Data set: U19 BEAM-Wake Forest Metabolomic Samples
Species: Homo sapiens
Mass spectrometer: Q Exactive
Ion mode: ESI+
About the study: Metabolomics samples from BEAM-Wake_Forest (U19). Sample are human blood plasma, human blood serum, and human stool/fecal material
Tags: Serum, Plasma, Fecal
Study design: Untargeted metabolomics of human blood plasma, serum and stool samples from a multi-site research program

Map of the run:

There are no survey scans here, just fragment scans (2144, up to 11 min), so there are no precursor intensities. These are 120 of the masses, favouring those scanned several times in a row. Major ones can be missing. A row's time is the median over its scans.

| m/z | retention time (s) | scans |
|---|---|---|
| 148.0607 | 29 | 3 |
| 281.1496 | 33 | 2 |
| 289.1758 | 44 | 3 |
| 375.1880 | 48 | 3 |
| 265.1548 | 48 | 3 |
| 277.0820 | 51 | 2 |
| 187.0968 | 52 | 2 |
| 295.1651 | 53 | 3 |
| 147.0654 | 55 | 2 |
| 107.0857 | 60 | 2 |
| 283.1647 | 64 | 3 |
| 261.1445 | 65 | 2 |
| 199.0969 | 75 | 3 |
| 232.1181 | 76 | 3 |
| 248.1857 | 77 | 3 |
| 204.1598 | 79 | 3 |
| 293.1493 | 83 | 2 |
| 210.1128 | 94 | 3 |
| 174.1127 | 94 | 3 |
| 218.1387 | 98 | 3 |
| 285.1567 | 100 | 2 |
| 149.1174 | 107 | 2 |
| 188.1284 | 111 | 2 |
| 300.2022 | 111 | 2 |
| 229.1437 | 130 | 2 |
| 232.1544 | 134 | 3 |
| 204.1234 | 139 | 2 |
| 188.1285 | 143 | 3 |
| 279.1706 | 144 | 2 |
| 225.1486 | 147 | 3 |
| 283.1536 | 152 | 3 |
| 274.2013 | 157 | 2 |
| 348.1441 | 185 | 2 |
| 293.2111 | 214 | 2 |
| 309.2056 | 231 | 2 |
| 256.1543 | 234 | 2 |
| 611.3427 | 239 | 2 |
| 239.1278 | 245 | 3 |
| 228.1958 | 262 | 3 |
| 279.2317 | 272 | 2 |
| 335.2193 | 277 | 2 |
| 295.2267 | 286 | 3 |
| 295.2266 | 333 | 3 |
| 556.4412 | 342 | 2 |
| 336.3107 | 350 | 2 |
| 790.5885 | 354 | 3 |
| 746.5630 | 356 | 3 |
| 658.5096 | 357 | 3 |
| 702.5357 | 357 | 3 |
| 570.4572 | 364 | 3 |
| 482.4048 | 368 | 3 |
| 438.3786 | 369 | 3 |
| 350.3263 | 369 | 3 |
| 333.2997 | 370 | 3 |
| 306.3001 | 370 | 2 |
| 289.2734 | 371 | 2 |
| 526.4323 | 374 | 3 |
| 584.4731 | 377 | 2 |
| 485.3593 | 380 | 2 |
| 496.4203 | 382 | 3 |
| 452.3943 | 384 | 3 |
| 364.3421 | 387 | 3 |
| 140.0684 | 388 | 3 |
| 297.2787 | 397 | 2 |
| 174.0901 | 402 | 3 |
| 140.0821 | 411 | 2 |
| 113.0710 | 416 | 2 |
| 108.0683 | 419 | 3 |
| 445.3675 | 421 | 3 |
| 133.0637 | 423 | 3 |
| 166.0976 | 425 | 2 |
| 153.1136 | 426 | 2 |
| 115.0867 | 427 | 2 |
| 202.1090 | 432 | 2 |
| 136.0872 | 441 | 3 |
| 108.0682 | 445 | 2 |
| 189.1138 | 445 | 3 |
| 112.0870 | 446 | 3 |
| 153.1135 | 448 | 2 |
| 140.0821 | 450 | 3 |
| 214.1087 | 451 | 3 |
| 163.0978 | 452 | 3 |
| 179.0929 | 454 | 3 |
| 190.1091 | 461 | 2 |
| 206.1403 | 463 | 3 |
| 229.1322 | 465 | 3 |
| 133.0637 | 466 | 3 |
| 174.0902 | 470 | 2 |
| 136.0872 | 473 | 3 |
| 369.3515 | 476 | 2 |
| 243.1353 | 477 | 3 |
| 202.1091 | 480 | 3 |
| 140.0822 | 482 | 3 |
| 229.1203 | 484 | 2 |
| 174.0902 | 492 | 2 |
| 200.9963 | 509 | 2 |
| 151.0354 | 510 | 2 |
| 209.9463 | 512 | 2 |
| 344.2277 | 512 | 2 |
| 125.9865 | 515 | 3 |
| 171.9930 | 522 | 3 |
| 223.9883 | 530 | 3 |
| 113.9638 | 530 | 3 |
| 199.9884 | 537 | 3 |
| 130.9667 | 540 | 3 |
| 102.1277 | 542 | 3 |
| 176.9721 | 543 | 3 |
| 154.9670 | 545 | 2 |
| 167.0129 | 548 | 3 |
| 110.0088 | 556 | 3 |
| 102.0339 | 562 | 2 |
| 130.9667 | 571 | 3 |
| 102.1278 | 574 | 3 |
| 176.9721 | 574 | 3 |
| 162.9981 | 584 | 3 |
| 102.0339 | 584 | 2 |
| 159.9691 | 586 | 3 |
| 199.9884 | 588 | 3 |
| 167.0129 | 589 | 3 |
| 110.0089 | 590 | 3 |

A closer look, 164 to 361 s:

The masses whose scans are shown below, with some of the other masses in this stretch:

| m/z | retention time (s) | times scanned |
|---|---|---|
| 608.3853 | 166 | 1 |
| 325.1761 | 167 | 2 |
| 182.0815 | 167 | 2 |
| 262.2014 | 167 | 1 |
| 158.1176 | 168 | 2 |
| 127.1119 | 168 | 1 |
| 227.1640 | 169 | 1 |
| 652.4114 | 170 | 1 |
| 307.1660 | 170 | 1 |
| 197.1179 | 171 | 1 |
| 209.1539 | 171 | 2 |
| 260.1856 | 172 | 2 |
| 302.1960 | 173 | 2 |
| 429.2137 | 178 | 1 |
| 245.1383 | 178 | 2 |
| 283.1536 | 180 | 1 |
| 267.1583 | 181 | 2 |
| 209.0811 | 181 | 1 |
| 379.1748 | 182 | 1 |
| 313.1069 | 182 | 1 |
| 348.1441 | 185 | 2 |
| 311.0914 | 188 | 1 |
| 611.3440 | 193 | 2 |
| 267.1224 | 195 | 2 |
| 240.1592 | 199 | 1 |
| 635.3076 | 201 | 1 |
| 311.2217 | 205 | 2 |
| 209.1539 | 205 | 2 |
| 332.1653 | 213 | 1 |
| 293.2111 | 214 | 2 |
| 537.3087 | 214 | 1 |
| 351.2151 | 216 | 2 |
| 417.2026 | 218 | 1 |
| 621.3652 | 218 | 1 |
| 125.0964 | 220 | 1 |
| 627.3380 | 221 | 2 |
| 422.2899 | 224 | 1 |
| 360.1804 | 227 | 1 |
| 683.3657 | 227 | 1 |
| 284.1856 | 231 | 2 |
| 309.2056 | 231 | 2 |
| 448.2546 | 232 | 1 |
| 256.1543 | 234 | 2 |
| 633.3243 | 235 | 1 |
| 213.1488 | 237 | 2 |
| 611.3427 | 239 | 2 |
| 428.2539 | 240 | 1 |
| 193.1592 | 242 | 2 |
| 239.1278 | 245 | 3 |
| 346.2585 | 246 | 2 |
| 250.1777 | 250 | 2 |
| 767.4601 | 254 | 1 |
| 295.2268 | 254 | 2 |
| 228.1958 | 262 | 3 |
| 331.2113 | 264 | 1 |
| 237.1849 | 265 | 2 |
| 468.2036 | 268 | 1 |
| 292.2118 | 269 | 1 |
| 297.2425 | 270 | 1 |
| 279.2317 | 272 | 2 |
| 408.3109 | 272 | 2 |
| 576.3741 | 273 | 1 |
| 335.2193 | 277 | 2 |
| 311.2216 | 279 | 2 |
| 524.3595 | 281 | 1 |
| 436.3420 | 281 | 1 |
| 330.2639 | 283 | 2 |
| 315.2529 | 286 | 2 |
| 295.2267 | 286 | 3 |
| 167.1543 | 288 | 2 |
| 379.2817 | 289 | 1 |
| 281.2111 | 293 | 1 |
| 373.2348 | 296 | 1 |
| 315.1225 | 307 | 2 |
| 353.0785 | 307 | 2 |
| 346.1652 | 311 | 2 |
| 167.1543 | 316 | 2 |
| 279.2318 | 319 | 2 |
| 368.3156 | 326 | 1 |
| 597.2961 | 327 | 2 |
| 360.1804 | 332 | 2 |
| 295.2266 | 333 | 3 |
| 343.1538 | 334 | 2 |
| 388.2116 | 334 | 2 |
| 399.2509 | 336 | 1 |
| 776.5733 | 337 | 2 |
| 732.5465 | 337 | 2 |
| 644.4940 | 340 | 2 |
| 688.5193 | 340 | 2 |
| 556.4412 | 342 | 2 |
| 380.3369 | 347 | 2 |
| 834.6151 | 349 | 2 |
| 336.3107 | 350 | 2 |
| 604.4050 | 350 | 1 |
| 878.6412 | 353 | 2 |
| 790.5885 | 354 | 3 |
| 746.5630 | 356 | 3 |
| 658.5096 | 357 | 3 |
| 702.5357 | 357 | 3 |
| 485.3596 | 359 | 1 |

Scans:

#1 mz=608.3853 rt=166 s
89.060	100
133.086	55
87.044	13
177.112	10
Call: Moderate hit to HO-PEG13-OH, OCCOCCOCCOCCOCCOCCOCCOCCOCCOCCOCCOCCOCCO; C26H54O14 as [M+NH4]+. The formula is firmer than the structure.
Peaks:
177.112: C8H17O4+
133.086: C6H13O3+
89.060: C4H9O2+
87.044: C4H7O2+

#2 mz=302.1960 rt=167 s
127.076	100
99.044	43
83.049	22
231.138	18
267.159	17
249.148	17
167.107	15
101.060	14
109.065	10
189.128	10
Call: C15H28NO5+; most likely C15H24O5 as [M+NH4]+. No structure assigned.
Ranked candidates for C15H24O5 [M+NH4]+:
14-hydroxypentadecane-2,5,8,11-tetrone, CC(=O)CCC(=O)CCC(=O)CCC(=O)CCC(C)O 15%
none of these 85%
Peaks:
267.159: C15H23O4+
249.148: C15H21O3+
231.138: C15H19O2+
189.128: C13H17O+
167.107: C10H15O2+
127.076: C7H11O2+
109.065: C7H9O+
101.060: C5H9O2+
99.044: C5H7O2+
83.049: C5H7O+

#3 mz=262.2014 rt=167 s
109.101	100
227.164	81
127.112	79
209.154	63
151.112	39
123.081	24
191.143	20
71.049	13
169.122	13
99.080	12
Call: C13H28NO4+; most likely C13H24O4 as [M+NH4]+. No structure assigned.
Ranked candidates for C13H24O4 [M+NH4]+:
CC(=O)CCC(O)C1(C)CCC(C(C)(C)O)O1 11%
none of these 89%
Peaks:
227.164: C13H23O3+
209.154: C13H21O2+
191.143: C13H19O+
169.122: C10H17O2+
151.112: C10H15O+
127.112: C8H15O+
123.081: C8H11O+
109.101: C8H13+
99.080: C6H11O+
71.049: C4H7O+

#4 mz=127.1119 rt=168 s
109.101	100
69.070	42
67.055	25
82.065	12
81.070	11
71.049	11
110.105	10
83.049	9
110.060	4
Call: The ion is C8H15O+.
Peaks:
109.101: C8H13+
83.049: C5H7O+
81.070: C6H9+
71.049: C4H7O+
69.070: C5H9+
67.055: C5H7+

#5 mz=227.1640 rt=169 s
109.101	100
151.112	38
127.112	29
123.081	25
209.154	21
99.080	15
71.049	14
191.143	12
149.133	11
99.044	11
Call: Comes out with scan 3, and the two masses fit one molecule, C13H24O4, as [M+NH4]+ there and [M+H-H2O]+ here. That would make the ion C13H23O3+.
Peaks:
209.154: C13H21O2+
191.143: C13H19O+
151.112: C10H15O+
149.133: C11H17+
127.112: C8H15O+
123.081: C8H11O+
109.101: C8H13+
99.080: C6H11O+
99.044: C5H7O2+
71.049: C4H7O+

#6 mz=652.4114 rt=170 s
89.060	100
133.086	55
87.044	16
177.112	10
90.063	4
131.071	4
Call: C28H58O15, [M+NH4]+: HO-PEG14-OH or an isomer (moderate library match). OCCOCCOCCOCCOCCOCCOCCOCCOCCOCCOCCOCCOCCOCCO.
Peaks:
177.112: C8H17O4+
133.086: C6H13O3+
131.071: C6H11O3+
89.060: C4H9O2+
87.044: C4H7O2+

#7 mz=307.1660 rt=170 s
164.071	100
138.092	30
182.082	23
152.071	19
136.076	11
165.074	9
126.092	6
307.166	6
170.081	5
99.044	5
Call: The ion is C16H23N2O4+.
Peaks:
307.166: precursor
182.082: C9H12NO3+
170.081: C8H12NO3+
164.071: C9H10NO2+
152.071: C8H10NO2+
138.092: C8H12NO+
136.076: C8H10NO+
126.092: C7H12NO+
99.044: C5H7O2+

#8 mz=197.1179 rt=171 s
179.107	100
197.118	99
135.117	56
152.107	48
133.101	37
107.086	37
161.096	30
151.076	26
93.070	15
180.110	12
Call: The ion is C11H17O3+.
Ranked candidates for C11H16O3 [M+H]+:
Loliolide, CC1(C)CC(O)CC2(C)OC(=O)C=C12 19%
none of these 81%
Peaks:
197.118: precursor
179.107: C11H15O2+
161.096: C11H13O+
151.076: C9H11O2+
135.117: C10H15+
133.101: C10H13+
107.086: C8H11+
93.070: C7H9+

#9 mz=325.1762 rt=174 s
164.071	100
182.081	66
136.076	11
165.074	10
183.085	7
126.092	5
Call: Best ion formula, uncertain: C16H25N2O5+. This ion alone may not settle the call.
Peaks:
182.081: C9H12NO3+
164.071: C9H10NO2+
136.076: C8H10NO+
126.092: C7H12NO+

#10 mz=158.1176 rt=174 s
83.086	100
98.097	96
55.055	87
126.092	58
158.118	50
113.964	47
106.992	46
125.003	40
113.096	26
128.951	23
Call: C8H16NO2+; most likely C8H15NO2 as [M+H]+. No structure assigned.
Peaks:
158.118: precursor
126.092: C7H12NO+
113.096: C7H13O+
98.097: C6H12N+
83.086: C6H11+
55.055: C4H7+

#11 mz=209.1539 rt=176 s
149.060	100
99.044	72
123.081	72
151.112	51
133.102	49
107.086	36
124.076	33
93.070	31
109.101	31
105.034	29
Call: C13H21O2+; most likely C13H20O2 as [M+H]+. No structure assigned.
Ranked candidates for C13H20O2 [M+H]+:
CC(=O)C=CC12OC1(C)CCCC2(C)C 22%
3,5,5-trimethyl-4-(3-oxobutyl)cyclohex-2-en-1-one, CC(=O)CCC1C(C)=CC(=O)CC1(C)C 9%
none of these 69%
Peaks:
151.112: C10H15O+
133.102: C10H13+
123.081: C8H11O+
109.101: C8H13+
107.086: C8H11+
105.034: C7H5O+
99.044: C5H7O2+
93.070: C7H9+

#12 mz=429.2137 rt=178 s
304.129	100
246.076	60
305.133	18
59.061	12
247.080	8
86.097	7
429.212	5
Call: Low-mass fragments fit 86.097 C5H12N+, 59.061 C2H7N2+. Ranked ion formulas (unconfirmed): C22H29N4O5+, score 0.14.

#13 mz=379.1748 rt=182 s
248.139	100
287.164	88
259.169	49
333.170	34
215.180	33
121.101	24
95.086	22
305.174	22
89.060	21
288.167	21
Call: C20H27O7+; most likely C20H26O7 as [M+H]+. No structure assigned.
Peaks:
333.170: C19H25O5+
305.174: C18H25O4+
287.164: C18H23O3+
259.169: C17H23O2+
215.180: C16H23+
121.101: C9H13+
95.086: C7H11+
89.060: C4H9O2+

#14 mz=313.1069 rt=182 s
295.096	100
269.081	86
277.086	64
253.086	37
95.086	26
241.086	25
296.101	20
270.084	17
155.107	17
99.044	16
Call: The ion is C18H17O5+.
Peaks:
295.096: C18H15O4+
277.086: C18H13O3+
269.081: C16H13O4+
253.086: C16H13O3+
241.086: C15H13O3+
99.044: C5H7O2+
95.086: C7H11+

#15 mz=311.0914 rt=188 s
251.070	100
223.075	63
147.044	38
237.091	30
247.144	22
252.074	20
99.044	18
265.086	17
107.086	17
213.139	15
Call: C18H15O5+; most likely C18H14O5 as [M+H]+. No structure assigned.
Peaks:
265.086: C17H13O3+
251.070: C16H11O3+
237.091: C16H13O2+
223.075: C15H11O2+
147.044: C9H7O2+
99.044: C5H7O2+

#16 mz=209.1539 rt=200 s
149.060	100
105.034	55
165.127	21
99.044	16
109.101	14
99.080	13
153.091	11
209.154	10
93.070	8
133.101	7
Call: C13H21O2+; most likely C13H20O2 as [M+H]+. No structure assigned.
Peaks:
209.154: precursor
165.127: C11H17O+
153.091: C9H13O2+
133.101: C10H13+
109.101: C8H13+
105.034: C7H5O+
99.080: C6H11O+
99.044: C5H7O2+
93.070: C7H9+

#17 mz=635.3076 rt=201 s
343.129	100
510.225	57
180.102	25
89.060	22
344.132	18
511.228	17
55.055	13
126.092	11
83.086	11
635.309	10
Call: C34H43N4O8+; most likely C34H42N4O8 as [M+H]+. No structure assigned. Likely class: Tetrapyrroles and derivatives.
Peaks:
635.309: precursor
510.225: C27H32N3O7+
343.129: C18H19N2O5+
180.102: C10H14NO2+
126.092: C7H12NO+
83.086: C6H11+
55.055: C4H7+

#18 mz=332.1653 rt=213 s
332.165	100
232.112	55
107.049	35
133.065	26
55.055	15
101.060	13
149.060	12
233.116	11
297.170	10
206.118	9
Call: Low-mass fragments fit 107.049 C7H7O+, 101.060 C5H9O2+, 55.055 C4H7+. Ranked ion formulas (unconfirmed): C22H22NO2+, score 0.39.

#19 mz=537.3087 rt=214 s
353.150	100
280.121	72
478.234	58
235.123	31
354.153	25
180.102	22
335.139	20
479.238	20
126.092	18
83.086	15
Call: Low-mass fragments fit 126.092 C7H12NO+, 83.086 C6H11+.

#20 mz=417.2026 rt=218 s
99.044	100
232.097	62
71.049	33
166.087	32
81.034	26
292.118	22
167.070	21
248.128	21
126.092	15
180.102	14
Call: Low-mass fragments fit 166.087 C9H12NO2+, 126.092 C7H12NO+, 99.044 C5H7O2+, 81.034 C5H5O+, 71.049 C4H7O+. Ranked ion formulas (unconfirmed): C22H29N2O6+, score 0.37.

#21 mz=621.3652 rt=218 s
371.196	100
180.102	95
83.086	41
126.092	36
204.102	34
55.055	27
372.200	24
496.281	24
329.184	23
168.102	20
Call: Best ion formula, uncertain: C35H49N4O6+.
Peaks:
496.281: C28H38N3O5+
371.196: C21H27N2O4+
329.184: C16H27NO6+•
204.102: C12H14NO2+
180.102: C10H14NO2+
168.102: C9H14NO2+
126.092: C7H12NO+
83.086: C6H11+
55.055: C4H7+

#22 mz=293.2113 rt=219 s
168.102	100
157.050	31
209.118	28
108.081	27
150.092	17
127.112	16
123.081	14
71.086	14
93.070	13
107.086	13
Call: The ion is C18H29O3+.
Peaks:
209.118: C12H17O3+
127.112: C8H15O+
123.081: C8H11O+
107.086: C8H11+
93.070: C7H9+
71.086: C5H11+

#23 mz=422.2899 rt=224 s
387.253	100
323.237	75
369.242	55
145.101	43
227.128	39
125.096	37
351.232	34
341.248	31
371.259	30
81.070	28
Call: [M+NH4]+ of C24H36O5; a weak lead is 3a-7,12-diketo-cholanic-acid, CC(CCC(=O)O)C1CCC2C3C(=O)CC4CC(O)CCC4(C)C3CC(=O)C12C or something close to it. Likely class: Steroids and steroid derivatives.
Ranked candidates for C24H36O5 [M+NH4]+:
3a-7,12-diketo-cholanic-acid, CC(CCC(=O)O)C1CCC2C3C(=O)CC4CC(O)CCC4(C)C3CC(=O)C12C 13%
3alpha,11-Dihydroxy-12-oxo-5beta-chol-9(11)-en-24-oic Acid, CC(CCC(=O)O)C1CCC2C3CCC4CC(O)CCC4(C)C3=C(O)C(=O)C12C 4%
none of these 83%
Peaks:
387.253: C24H35O4+
369.242: C24H33O3+
351.232: C24H31O2+
341.248: C23H33O2+
323.237: C23H31O+
227.128: C12H19O4+
145.101: C11H13+
125.096: C8H13O+
81.070: C6H9+

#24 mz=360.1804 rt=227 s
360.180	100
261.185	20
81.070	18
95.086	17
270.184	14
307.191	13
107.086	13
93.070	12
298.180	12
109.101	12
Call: Best ion formula, uncertain: C20H26NO5+.
Peaks:
360.180: precursor
298.180: C19H24NO2+
261.185: C17H25O2+
109.101: C8H13+
107.086: C8H11+
95.086: C7H11+
93.070: C7H9+
81.070: C6H9+

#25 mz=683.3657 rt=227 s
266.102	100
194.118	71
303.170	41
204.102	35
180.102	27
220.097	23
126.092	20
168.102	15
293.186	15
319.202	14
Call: Low-mass fragments fit 168.102 C9H14NO2+, 126.092 C7H12NO+.

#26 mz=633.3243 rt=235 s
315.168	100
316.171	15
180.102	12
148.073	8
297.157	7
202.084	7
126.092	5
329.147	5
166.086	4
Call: C33H46N4NaO7+; most likely C33H46N4O7 as [M+Na]+. No structure assigned. Likely class: Tetrapyrroles and derivatives. This ion alone may not settle the call.
Peaks:
329.147: C16H22N2NaO4+
315.168: C16H24N2NaO3+
297.157: C16H22N2NaO2+
202.084: C10H13NNaO2+
180.102: C10H14NO2+
166.086: C9H12NO2+
148.073: C7H11NNaO+
126.092: C7H12NO+

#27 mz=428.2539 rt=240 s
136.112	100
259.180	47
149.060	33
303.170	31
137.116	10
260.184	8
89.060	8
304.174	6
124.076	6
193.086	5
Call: Ranked ion formulas (unconfirmed): C24H34N3O4+, score 0.54. Top candidate: [M+H]+ of C24H33N3O4. If C24H34N3O4+: fragment formulas: 303.170 C17H23N2O3+, 259.180 C16H23N2O+, 193.086 C11H13O3+, 149.060 C9H9O2+, 136.112 C9H14N+, 124.076 C7H10NO+.

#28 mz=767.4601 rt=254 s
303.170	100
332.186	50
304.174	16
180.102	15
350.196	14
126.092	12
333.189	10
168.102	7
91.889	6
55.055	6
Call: Low-mass fragments fit 168.102 C9H14NO2+, 126.092 C7H12NO+, 55.055 C4H7+.

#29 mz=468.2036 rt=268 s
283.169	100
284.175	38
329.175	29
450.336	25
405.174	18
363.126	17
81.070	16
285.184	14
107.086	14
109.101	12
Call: Low-mass fragments fit 109.101 C8H13+, 107.086 C8H11+, 81.070 C6H9+.

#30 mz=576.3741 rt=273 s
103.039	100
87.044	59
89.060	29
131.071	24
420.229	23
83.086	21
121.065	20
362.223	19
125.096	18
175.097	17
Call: Best ion formula, uncertain: C29H54NO10+.
Peaks:
175.097: C8H15O4+
131.071: C6H11O3+
125.096: C8H13O+
121.065: C8H9O+
103.039: C4H7O3+
89.060: C4H9O2+
87.044: C4H7O2+
83.086: C6H11+

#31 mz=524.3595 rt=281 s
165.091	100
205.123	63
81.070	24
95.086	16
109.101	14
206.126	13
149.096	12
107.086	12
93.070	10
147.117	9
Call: Low-mass fragments fit 149.096 C10H13O+, 147.117 C11H15+, 109.101 C8H13+, 107.086 C8H11+, 95.086 C7H11+, 93.070 C7H9+, 81.070 C6H9+. Ranked ion formulas (unconfirmed): C29H50NO7+, score 0.37.

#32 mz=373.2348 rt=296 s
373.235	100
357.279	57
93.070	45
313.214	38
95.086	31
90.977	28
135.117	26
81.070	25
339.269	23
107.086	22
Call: C21H34NaO4+; most likely C21H34O4 as [M+Na]+. No structure assigned.
Peaks:
373.235: precursor
313.214: C19H30NaO2+
135.117: C10H15+
107.086: C8H11+
95.086: C7H11+
93.070: C7H9+
81.070: C6H9+

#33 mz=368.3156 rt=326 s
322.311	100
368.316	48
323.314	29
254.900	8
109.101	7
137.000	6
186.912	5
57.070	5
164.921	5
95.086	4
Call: C22H42NO3+; most likely C22H41NO3 as [M+H]+. No structure assigned.
Peaks:
368.316: precursor
322.311: C21H40NO+
109.101: C8H13+
95.086: C7H11+
57.070: C4H9+

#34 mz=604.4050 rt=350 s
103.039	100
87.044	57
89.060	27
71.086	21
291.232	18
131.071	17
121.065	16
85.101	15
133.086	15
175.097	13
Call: [M+NH4]+ of C31H54O10; a weak lead is CCCCCCCCCc1ccc(OCCOCCOCCOCCOCCOCCOCCOCC(=O)O)cc1 or something close to it.
Ranked candidates for C31H54O10 [M+NH4]+:
CCCCCCCCCc1ccc(OCCOCCOCCOCCOCCOCCOCCOCC(=O)O)cc1 39%
CCC(C)CCC(CC)c1ccc(OCCOCCOCCOCCOCCOCCOCCOCC(=O)O)cc1 5%
CCCCCCC(C)(C)c1ccc(OCCOCCOCCOCCOCCOCCOCCOCC(=O)O)cc1 (in silico) 3%
none of these 53%
Peaks:
291.232: C19H31O2+
175.097: C8H15O4+
133.086: C6H13O3+
131.071: C6H11O3+
121.065: C8H9O+
103.039: C4H7O3+
89.060: C4H9O2+
87.044: C4H7O2+
85.101: C6H13+
71.086: C5H11+

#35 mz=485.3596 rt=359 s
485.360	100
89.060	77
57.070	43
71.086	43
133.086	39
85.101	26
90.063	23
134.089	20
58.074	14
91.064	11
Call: C29H50NaO4+; most likely C29H50O4 as [M+Na]+. No structure assigned. This ion alone may not settle the call.
Peaks:
485.360: precursor
85.101: C6H13+
71.086: C5H11+
57.070: C4H9+

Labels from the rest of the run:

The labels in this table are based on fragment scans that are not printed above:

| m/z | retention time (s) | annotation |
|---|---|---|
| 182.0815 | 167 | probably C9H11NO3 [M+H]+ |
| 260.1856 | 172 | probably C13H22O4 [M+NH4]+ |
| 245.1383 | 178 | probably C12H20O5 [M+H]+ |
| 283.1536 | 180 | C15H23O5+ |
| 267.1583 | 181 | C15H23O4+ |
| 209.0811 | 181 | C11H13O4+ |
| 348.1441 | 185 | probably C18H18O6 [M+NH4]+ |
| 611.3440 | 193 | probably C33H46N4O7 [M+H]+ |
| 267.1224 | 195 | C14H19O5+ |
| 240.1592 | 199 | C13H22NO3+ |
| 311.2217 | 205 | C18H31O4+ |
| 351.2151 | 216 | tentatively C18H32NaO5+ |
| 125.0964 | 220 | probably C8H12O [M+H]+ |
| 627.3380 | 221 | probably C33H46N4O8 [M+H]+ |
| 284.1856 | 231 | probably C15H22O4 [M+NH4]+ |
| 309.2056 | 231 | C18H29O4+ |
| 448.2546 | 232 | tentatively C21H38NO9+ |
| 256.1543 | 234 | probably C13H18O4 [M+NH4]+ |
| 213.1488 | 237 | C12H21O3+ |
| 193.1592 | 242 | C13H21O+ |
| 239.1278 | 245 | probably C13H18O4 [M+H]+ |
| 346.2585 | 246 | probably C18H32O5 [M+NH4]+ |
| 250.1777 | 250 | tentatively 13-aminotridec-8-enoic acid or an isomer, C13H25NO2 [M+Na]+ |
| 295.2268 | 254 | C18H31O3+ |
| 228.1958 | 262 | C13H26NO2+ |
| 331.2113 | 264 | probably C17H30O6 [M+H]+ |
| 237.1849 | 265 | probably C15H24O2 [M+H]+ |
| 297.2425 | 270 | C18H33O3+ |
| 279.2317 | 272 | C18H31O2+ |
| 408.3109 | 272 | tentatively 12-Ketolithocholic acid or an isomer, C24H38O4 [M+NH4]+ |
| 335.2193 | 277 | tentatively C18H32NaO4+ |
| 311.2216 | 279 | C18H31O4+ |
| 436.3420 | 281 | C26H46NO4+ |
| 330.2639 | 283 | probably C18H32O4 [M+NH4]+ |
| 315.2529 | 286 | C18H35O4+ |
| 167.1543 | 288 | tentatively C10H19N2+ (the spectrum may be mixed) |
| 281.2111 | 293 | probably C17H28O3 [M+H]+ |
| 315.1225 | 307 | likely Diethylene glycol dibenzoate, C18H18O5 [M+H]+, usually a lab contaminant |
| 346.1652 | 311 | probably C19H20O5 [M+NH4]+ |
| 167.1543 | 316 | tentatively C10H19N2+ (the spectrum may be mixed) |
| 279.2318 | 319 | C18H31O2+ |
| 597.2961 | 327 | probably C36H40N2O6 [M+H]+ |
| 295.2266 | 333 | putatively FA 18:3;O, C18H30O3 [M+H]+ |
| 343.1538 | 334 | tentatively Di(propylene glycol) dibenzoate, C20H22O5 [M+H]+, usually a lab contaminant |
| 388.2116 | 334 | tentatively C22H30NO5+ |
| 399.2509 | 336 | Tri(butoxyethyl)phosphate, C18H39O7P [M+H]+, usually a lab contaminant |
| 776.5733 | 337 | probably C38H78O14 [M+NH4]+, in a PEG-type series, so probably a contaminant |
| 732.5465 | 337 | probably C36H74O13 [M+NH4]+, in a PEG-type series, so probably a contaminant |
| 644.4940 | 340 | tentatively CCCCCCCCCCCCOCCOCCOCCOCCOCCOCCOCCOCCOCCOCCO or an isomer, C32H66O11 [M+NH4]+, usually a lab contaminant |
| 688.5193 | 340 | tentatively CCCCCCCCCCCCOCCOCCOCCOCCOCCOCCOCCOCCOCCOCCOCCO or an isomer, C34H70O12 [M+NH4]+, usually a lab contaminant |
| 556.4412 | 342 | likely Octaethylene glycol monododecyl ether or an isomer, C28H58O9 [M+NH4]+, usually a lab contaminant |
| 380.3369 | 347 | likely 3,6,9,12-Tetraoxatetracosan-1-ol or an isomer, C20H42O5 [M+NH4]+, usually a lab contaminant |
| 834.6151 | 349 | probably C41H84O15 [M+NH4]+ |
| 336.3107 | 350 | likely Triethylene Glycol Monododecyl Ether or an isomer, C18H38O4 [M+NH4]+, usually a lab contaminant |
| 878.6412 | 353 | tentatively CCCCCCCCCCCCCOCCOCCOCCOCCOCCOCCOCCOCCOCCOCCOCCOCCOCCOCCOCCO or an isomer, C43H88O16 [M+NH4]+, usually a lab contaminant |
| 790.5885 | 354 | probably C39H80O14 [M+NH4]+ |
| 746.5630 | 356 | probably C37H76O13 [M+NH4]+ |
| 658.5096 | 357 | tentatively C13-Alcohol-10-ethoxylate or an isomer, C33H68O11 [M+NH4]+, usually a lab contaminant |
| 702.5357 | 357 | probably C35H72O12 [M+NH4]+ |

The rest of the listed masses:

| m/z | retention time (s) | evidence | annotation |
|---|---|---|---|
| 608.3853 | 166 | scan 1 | tentatively HO-PEG13-OH or an isomer, C26H54O14 [M+NH4]+, usually a lab contaminant |
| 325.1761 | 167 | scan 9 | tentatively C16H25N2O5+ |
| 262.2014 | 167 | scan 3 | probably C13H24O4 [M+NH4]+ |
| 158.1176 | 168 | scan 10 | probably C8H15NO2 [M+H]+ |
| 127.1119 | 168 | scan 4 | C8H15O+ |
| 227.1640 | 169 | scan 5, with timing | probably [M+H-H2O]+ of the molecule that gives 262.2014 (C13H24O4) |
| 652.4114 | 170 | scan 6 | tentatively HO-PEG14-OH or an isomer, C28H58O15 [M+NH4]+, usually a lab contaminant |
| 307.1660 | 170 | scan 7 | C16H23N2O4+ |
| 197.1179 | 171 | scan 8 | C11H17O3+ |
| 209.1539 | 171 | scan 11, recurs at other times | probably C13H20O2 [M+H]+ (perhaps background, or a peak's tail) |
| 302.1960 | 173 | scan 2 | probably C15H24O5 [M+NH4]+ |
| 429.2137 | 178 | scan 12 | not assigned |
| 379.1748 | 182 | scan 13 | probably C20H26O7 [M+H]+ |
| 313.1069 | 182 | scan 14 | C18H17O5+ |
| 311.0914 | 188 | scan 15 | probably C18H14O5 [M+H]+ |
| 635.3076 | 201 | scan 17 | probably C34H42N4O8 [M+H]+ |
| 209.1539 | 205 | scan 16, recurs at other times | probably C13H20O2 [M+H]+ (perhaps background, or a peak's tail) |
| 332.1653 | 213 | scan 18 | not assigned |
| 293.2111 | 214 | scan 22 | C18H29O3+ |
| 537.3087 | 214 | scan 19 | not assigned |
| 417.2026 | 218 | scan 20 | not assigned |
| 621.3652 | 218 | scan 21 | tentatively C35H49N4O6+ |
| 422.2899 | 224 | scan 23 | tentatively 3a-7,12-diketo-cholanic-acid or an isomer, C24H36O5 [M+NH4]+ |
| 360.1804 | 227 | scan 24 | tentatively C20H26NO5+ |
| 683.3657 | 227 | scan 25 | not assigned |
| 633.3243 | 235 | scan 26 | probably C33H46N4O7 [M+Na]+ |
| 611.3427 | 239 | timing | probably [M+H]+ of the molecule that gives 633.3243 (C33H46N4O7) |
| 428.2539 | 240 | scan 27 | not assigned |
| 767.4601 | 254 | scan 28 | not assigned |
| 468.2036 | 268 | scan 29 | not assigned |
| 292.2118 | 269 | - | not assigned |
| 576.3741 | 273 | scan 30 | tentatively C29H54NO10+ |
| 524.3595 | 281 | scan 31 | not assigned |
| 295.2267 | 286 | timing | probably [M+H-H2O]+ of the molecule that gives 330.2639 (C18H32O4) |
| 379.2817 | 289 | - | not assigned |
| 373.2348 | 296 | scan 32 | probably C21H34O4 [M+Na]+ |
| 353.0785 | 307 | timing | probably [M+K]+ of the molecule that gives 315.1225 (likely Diethylene glycol dibenzoate), usually a lab contaminant |
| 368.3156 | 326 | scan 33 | probably C22H41NO3 [M+H]+ |
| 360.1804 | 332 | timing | probably [M+NH4]+ of the molecule that gives 343.1538 (tentatively Di(propylene glycol) dibenzoate), usually a lab contaminant |
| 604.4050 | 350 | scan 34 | tentatively CCCCCCCCCc1ccc(OCCOCCOCCOCCOCCOCCOCCOCC(=O)O)cc1 or an isomer, C31H54O10 [M+NH4]+, usually a lab contaminant |
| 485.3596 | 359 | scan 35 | probably C29H50O4 [M+Na]+ |

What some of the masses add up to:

- At 167 s, 2 masses probably come from one molecule, C13H24O4: 262.2014 [M+NH4]+ and 227.1640 [M+H-H2O]+.
- At 235 s, 2 masses probably come from one molecule, C33H46N4O7: 633.3243 [M+Na]+ and 611.3427 [M+H]+.
- At 283 s, 2 masses probably come from one molecule, C18H32O4: 330.2639 [M+NH4]+ and 295.2267 [M+H-H2O]+.
- At 307 s, 2 masses probably come from one molecule, likely Diethylene glycol dibenzoate (C18H18O5), usually a lab contaminant: 315.1225 [M+H]+ and 353.0785 [M+K]+.
- At 334 s, 2 masses probably come from one molecule, tentatively Di(propylene glycol) dibenzoate (C20H22O5), usually a lab contaminant: 343.1538 [M+H]+ and 360.1804 [M+NH4]+.